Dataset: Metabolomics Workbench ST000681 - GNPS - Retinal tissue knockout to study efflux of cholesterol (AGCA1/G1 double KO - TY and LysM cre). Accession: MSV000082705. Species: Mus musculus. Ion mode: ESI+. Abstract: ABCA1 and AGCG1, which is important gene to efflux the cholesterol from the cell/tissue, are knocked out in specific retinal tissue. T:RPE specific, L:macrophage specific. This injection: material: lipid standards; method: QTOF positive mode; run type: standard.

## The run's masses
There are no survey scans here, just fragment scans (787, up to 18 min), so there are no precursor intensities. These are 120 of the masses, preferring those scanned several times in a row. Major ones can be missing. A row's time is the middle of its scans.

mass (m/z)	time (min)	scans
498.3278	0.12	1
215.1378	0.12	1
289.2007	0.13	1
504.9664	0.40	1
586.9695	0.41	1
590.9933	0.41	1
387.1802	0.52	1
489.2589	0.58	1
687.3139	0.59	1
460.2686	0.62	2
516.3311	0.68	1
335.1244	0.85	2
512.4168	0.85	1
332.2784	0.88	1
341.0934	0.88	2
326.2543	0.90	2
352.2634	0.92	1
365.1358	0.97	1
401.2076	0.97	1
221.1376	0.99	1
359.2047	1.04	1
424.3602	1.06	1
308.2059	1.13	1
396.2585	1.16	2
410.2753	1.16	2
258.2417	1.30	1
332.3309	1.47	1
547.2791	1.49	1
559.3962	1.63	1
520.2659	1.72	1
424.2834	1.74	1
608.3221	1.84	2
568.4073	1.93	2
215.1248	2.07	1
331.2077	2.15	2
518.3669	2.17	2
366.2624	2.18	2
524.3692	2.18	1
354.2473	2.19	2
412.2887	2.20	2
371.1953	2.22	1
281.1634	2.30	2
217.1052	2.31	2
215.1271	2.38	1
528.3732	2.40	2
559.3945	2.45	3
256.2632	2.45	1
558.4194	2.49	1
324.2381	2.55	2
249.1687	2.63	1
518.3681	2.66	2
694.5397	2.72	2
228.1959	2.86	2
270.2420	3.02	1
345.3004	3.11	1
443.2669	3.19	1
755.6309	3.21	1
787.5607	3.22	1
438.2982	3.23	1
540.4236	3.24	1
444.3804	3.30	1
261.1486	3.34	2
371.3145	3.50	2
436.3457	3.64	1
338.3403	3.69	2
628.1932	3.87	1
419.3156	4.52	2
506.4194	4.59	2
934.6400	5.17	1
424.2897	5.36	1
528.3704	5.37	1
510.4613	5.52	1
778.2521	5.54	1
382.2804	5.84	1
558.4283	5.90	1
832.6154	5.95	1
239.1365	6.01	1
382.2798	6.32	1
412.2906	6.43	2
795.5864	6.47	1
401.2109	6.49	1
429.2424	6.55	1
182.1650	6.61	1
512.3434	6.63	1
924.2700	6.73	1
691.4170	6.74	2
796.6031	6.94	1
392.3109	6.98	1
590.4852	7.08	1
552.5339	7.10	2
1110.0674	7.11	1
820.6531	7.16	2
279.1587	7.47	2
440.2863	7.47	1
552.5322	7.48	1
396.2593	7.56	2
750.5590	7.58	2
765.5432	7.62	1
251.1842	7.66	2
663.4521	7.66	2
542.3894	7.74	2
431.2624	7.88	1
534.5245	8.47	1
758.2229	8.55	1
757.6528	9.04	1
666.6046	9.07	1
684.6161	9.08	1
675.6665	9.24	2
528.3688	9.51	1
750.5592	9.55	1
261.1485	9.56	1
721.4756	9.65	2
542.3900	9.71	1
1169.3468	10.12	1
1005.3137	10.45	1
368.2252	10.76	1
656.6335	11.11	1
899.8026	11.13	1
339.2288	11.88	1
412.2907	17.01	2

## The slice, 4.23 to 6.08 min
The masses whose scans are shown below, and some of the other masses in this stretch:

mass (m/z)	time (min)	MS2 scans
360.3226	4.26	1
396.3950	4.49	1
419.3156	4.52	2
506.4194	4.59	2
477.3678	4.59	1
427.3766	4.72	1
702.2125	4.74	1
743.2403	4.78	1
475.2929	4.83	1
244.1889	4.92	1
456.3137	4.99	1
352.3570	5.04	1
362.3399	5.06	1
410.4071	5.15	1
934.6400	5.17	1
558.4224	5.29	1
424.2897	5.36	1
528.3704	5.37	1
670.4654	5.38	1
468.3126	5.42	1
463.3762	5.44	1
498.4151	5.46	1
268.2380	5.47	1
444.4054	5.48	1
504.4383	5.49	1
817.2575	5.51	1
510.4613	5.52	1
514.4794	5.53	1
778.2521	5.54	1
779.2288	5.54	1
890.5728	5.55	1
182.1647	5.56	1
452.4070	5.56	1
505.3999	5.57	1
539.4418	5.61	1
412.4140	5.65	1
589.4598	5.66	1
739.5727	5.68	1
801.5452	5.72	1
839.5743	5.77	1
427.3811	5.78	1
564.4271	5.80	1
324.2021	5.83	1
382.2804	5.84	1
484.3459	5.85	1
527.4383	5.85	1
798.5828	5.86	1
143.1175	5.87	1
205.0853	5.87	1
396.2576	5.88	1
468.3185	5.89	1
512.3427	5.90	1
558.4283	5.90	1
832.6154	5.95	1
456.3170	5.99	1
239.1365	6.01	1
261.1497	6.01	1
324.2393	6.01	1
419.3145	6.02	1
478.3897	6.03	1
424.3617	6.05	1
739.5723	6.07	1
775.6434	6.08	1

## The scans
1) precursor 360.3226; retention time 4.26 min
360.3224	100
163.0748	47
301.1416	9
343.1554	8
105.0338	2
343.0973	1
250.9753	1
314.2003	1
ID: Tentative composition C22H43NNaO+. Another ion of the same compound would help confirm this.

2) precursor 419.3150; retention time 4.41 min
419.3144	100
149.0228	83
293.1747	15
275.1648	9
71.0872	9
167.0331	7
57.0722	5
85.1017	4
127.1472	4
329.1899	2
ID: [M+H]+ of C26H42O4; probably Diisononyl phthalate, CC(C)CCCCCCOC(=O)c1ccccc1C(=O)OCCCCCCC(C)C or a near isomer. Likely class: Benzene and substituted derivatives.

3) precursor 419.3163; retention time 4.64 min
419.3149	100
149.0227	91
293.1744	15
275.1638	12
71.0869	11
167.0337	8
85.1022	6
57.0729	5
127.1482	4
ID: [M+H]+ of C26H42O4; probably Diisononyl phthalate, CC(C)CCCCCCOC(=O)c1ccccc1C(=O)OCCCCCCC(C)C or a near isomer.

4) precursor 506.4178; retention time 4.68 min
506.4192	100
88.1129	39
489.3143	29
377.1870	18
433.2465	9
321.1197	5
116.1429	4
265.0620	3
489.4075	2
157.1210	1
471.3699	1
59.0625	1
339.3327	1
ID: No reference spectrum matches. No confident formula. Low-mass fragments fit 116.1429 C7H18N+, 88.1129 C5H14N+.

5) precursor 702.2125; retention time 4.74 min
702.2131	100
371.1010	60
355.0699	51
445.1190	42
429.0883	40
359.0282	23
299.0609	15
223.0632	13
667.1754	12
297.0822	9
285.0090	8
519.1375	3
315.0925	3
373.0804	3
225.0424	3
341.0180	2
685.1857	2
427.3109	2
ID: Reads as siloxane background ion.

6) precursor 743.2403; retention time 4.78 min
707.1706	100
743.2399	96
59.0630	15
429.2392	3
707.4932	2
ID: Reads as siloxane background ion. This scan alone may not settle the call.

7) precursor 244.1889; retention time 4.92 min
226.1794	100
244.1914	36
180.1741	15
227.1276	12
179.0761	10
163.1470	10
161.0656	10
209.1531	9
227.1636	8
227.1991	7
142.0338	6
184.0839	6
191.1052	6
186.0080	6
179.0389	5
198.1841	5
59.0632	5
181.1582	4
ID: Tentative composition C13H26NO3+.
Possible structures for C13H25NO3 [M+H]+ (probability): N-Undecanoylglycine, CCCCCCCCCCC(=O)NCC(=O)O, p=39%; none of these, p=61%

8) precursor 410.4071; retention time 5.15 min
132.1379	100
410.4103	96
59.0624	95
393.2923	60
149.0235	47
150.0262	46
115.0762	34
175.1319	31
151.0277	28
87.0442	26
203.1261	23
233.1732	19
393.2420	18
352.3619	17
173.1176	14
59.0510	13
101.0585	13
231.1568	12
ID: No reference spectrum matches. No confident formula. Low-mass fragments fit 132.1379 C7H18NO+, 115.0762 C6H11O2+, 87.0442 C4H7O2+.

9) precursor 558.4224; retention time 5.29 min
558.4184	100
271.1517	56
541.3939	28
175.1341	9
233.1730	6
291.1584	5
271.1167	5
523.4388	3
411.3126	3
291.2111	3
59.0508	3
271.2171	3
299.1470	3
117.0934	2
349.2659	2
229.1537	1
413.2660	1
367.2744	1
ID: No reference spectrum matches. No confident formula. Precursor loses NH3 to 541.3939.

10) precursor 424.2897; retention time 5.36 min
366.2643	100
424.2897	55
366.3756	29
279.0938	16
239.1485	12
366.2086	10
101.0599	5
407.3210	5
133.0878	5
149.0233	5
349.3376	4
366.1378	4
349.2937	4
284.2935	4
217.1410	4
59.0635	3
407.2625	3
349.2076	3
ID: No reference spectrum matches. Formula candidates: C20H42NO8+ 0.18.

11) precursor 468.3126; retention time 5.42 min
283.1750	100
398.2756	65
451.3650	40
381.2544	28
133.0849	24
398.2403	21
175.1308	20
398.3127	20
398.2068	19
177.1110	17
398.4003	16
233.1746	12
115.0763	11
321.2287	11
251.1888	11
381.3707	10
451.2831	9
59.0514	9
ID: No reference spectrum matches. No confident formula. Low-mass fragments fit 115.0763 C6H11O2+.

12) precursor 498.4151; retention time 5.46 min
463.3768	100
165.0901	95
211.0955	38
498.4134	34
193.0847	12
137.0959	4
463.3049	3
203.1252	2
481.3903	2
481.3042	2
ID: The ion is C29H56NO5+.

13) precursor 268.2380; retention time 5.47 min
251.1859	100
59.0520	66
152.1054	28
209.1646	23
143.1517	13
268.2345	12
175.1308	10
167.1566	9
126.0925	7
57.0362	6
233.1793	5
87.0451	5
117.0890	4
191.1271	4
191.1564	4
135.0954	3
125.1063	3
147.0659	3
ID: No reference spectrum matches. No confident formula. Precursor loses C3H9N to 209.1646. Low-mass fragments fit 126.0925 C7H12NO+.

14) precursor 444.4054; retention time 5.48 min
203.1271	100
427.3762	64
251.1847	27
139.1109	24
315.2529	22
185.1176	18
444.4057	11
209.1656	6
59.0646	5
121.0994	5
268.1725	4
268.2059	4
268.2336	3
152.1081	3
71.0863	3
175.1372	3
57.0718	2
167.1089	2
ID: C26H54NO4+; most likely C26H50O4 as [M+NH4]+. No structure assigned.

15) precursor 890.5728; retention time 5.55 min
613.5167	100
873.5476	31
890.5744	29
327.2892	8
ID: C46H85NO13P+; most likely C46H81O13P as [M+NH4]+. No structure assigned.

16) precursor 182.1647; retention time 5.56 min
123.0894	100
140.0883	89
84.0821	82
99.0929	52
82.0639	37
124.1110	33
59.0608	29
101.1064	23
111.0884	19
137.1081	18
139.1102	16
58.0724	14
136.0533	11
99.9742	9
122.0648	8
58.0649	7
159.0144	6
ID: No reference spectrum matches. No confident formula. Low-mass fragments fit 137.1081 C8H13N2+, 101.1064 C5H13N2+, 99.0929 C5H11N2+, 84.0821 C5H10N+, 59.0608 C2H7N2+. Commonly read as 84.0821 (lysine or pipecolate immonium), though other structures fit.

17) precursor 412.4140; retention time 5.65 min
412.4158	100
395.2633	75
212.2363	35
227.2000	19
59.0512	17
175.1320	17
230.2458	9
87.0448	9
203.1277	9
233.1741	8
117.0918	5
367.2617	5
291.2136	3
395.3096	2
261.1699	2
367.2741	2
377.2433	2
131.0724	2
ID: Tentative composition C26H54NO2+.

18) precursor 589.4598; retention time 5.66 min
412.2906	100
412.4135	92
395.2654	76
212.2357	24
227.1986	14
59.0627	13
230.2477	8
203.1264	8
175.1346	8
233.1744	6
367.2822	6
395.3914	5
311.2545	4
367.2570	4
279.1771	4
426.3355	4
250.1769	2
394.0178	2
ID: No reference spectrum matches. Formula candidates: C35H61N2O5+ 0.08.

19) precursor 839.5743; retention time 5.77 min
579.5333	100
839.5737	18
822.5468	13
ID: Tentative composition C49H80N2O7P+. Another ion of the same compound would help confirm this.

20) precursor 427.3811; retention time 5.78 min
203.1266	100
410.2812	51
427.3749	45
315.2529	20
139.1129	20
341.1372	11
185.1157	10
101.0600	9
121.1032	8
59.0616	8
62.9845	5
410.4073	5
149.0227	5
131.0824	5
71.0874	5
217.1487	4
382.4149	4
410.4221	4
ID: C26H51O4+; most likely C26H50O4 as [M+H]+. No structure assigned. Likely class: Fatty Acyls.
Possible structures for C26H50O4 [M+H]+ (probability): Dioctyl sebacate, CCCCCCCCOC(=O)CCCCCCCCC(=O)OCCCCCCCC, p=17%; bis(6-methylheptyl) decanedioate, CC(C)CCCCCOC(=O)CCCCCCCCC(=O)OCCCCCC(C)C, p=7%; none of these, p=76%

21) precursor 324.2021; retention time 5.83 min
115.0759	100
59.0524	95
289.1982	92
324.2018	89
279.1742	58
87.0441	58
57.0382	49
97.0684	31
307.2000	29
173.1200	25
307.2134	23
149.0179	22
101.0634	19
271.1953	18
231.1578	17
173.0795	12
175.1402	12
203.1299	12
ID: Tentative composition C14H30NO7+. The call may need more than this one scan.

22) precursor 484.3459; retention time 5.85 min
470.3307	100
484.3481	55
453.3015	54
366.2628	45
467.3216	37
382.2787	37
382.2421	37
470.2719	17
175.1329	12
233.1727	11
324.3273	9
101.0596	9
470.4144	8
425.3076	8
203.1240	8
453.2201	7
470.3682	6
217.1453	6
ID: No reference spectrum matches. Formula candidates: C27H50NO4S+ 0.72. Precursor loses NH3 to 467.3216, CH5N to 453.3015.

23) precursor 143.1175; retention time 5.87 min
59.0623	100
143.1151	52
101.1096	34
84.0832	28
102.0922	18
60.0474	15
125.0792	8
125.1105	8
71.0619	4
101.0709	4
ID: Tentative composition C7H15N2O+. The call may need more than this one scan.

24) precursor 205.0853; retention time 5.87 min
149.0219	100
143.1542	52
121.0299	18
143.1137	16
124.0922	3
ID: [M+H-H2O]+ of C12H14O4; probably Monobutyl phthalate, CCCCOC(=O)c1ccccc1C(=O)O or a near isomer. Likely class: Benzene and substituted derivatives.
Possible structures for C12H14O4 [M+H-H2O]+ (probability): Monobutyl phthalate, CCCCOC(=O)c1ccccc1C(=O)O, p=45%; none of these, p=55%

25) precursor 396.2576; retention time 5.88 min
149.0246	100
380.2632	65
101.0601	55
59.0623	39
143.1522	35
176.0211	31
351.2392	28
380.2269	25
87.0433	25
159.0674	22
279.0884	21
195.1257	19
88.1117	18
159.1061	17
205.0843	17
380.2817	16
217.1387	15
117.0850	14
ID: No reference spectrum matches. No confident formula. Low-mass fragments fit 88.1117 C5H14N+, 87.0433 C4H7O2+.

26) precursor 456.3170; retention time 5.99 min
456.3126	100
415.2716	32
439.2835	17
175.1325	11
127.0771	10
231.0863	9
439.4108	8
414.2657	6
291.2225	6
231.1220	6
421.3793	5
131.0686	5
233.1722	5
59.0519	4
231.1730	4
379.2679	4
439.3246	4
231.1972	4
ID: Tentative composition C21H46NO9+. The call may need more than this one scan.

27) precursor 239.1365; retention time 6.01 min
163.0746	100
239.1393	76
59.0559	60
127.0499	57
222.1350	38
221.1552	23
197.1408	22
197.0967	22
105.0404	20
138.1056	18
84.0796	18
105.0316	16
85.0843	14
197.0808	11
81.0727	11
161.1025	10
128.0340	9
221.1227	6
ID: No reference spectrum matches. No confident formula. Low-mass fragments fit 84.0796 C5H10N+. Commonly read as 84.0796 (lysine or pipecolate immonium), though other structures fit.

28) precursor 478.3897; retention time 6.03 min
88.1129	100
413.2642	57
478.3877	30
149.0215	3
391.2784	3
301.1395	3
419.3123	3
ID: Tentative composition C29H52NO4+. The call may need more than this one scan.

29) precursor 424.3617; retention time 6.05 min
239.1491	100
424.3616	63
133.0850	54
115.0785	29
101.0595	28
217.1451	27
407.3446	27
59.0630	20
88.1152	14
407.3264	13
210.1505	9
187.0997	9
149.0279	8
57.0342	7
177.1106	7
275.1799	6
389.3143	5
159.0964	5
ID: Tentative composition C22H50NO6+. The call may need more than this one scan.
Possible structures for C22H46O6 [M+NH4]+ (probability): Laureth-5, CCCCCCCCCCCCOCCOCCOCCOCCOCCO, p=36%; CCCCCCC(C)CCCCOCCOCCOCCOCCOCCO, p=3%; none of these, p=61%

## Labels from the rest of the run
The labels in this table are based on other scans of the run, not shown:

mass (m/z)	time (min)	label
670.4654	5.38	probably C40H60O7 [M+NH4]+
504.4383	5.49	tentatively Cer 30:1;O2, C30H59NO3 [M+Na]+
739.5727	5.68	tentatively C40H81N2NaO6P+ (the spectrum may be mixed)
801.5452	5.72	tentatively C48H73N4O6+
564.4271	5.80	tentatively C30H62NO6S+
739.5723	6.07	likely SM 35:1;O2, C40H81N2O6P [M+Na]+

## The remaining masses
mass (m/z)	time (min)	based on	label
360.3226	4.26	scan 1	tentatively C22H43NNaO+
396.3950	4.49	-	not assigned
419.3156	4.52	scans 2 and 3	likely Diisononyl phthalate or an isomer, C26H42O4 [M+H]+, usually a lab contaminant
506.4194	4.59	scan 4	not assigned
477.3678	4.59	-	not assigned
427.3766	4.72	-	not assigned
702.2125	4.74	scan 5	probably a siloxane background ion
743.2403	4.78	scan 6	probably a siloxane background ion
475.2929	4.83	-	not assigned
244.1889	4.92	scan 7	tentatively C13H26NO3+
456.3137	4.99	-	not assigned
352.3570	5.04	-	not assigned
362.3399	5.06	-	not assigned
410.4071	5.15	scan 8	not assigned
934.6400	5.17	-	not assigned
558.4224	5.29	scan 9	not assigned
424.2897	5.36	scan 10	not assigned
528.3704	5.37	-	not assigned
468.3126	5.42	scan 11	not assigned
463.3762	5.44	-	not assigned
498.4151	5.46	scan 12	C29H56NO5+
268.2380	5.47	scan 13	not assigned
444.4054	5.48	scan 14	probably C26H50O4 [M+NH4]+
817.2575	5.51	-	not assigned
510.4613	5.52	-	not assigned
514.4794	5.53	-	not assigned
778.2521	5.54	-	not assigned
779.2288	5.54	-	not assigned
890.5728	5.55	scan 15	probably C46H81O13P [M+NH4]+
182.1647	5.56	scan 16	not assigned
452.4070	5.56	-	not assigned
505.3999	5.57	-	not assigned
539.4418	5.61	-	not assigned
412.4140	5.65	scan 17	tentatively C26H54NO2+
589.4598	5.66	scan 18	not assigned
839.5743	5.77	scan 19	tentatively C49H80N2O7P+
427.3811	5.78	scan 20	probably C26H50O4 [M+H]+
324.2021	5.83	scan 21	tentatively C14H30NO7+
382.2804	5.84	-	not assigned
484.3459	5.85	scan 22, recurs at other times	not assigned (perhaps background, or a peak's tail)
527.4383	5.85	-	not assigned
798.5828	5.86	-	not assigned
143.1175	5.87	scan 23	tentatively C7H15N2O+
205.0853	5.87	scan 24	likely Monobutyl phthalate or an isomer, C12H14O4 [M+H-H2O]+, usually a lab contaminant
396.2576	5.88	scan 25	not assigned
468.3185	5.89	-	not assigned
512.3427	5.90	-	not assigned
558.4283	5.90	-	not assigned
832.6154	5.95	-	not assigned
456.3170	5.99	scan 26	tentatively C21H46NO9+
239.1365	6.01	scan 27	not assigned
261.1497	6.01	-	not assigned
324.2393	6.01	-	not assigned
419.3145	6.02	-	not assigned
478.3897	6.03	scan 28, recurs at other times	tentatively C29H52NO4+ (perhaps background, or a peak's tail)
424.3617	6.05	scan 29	tentatively C22H50NO6+
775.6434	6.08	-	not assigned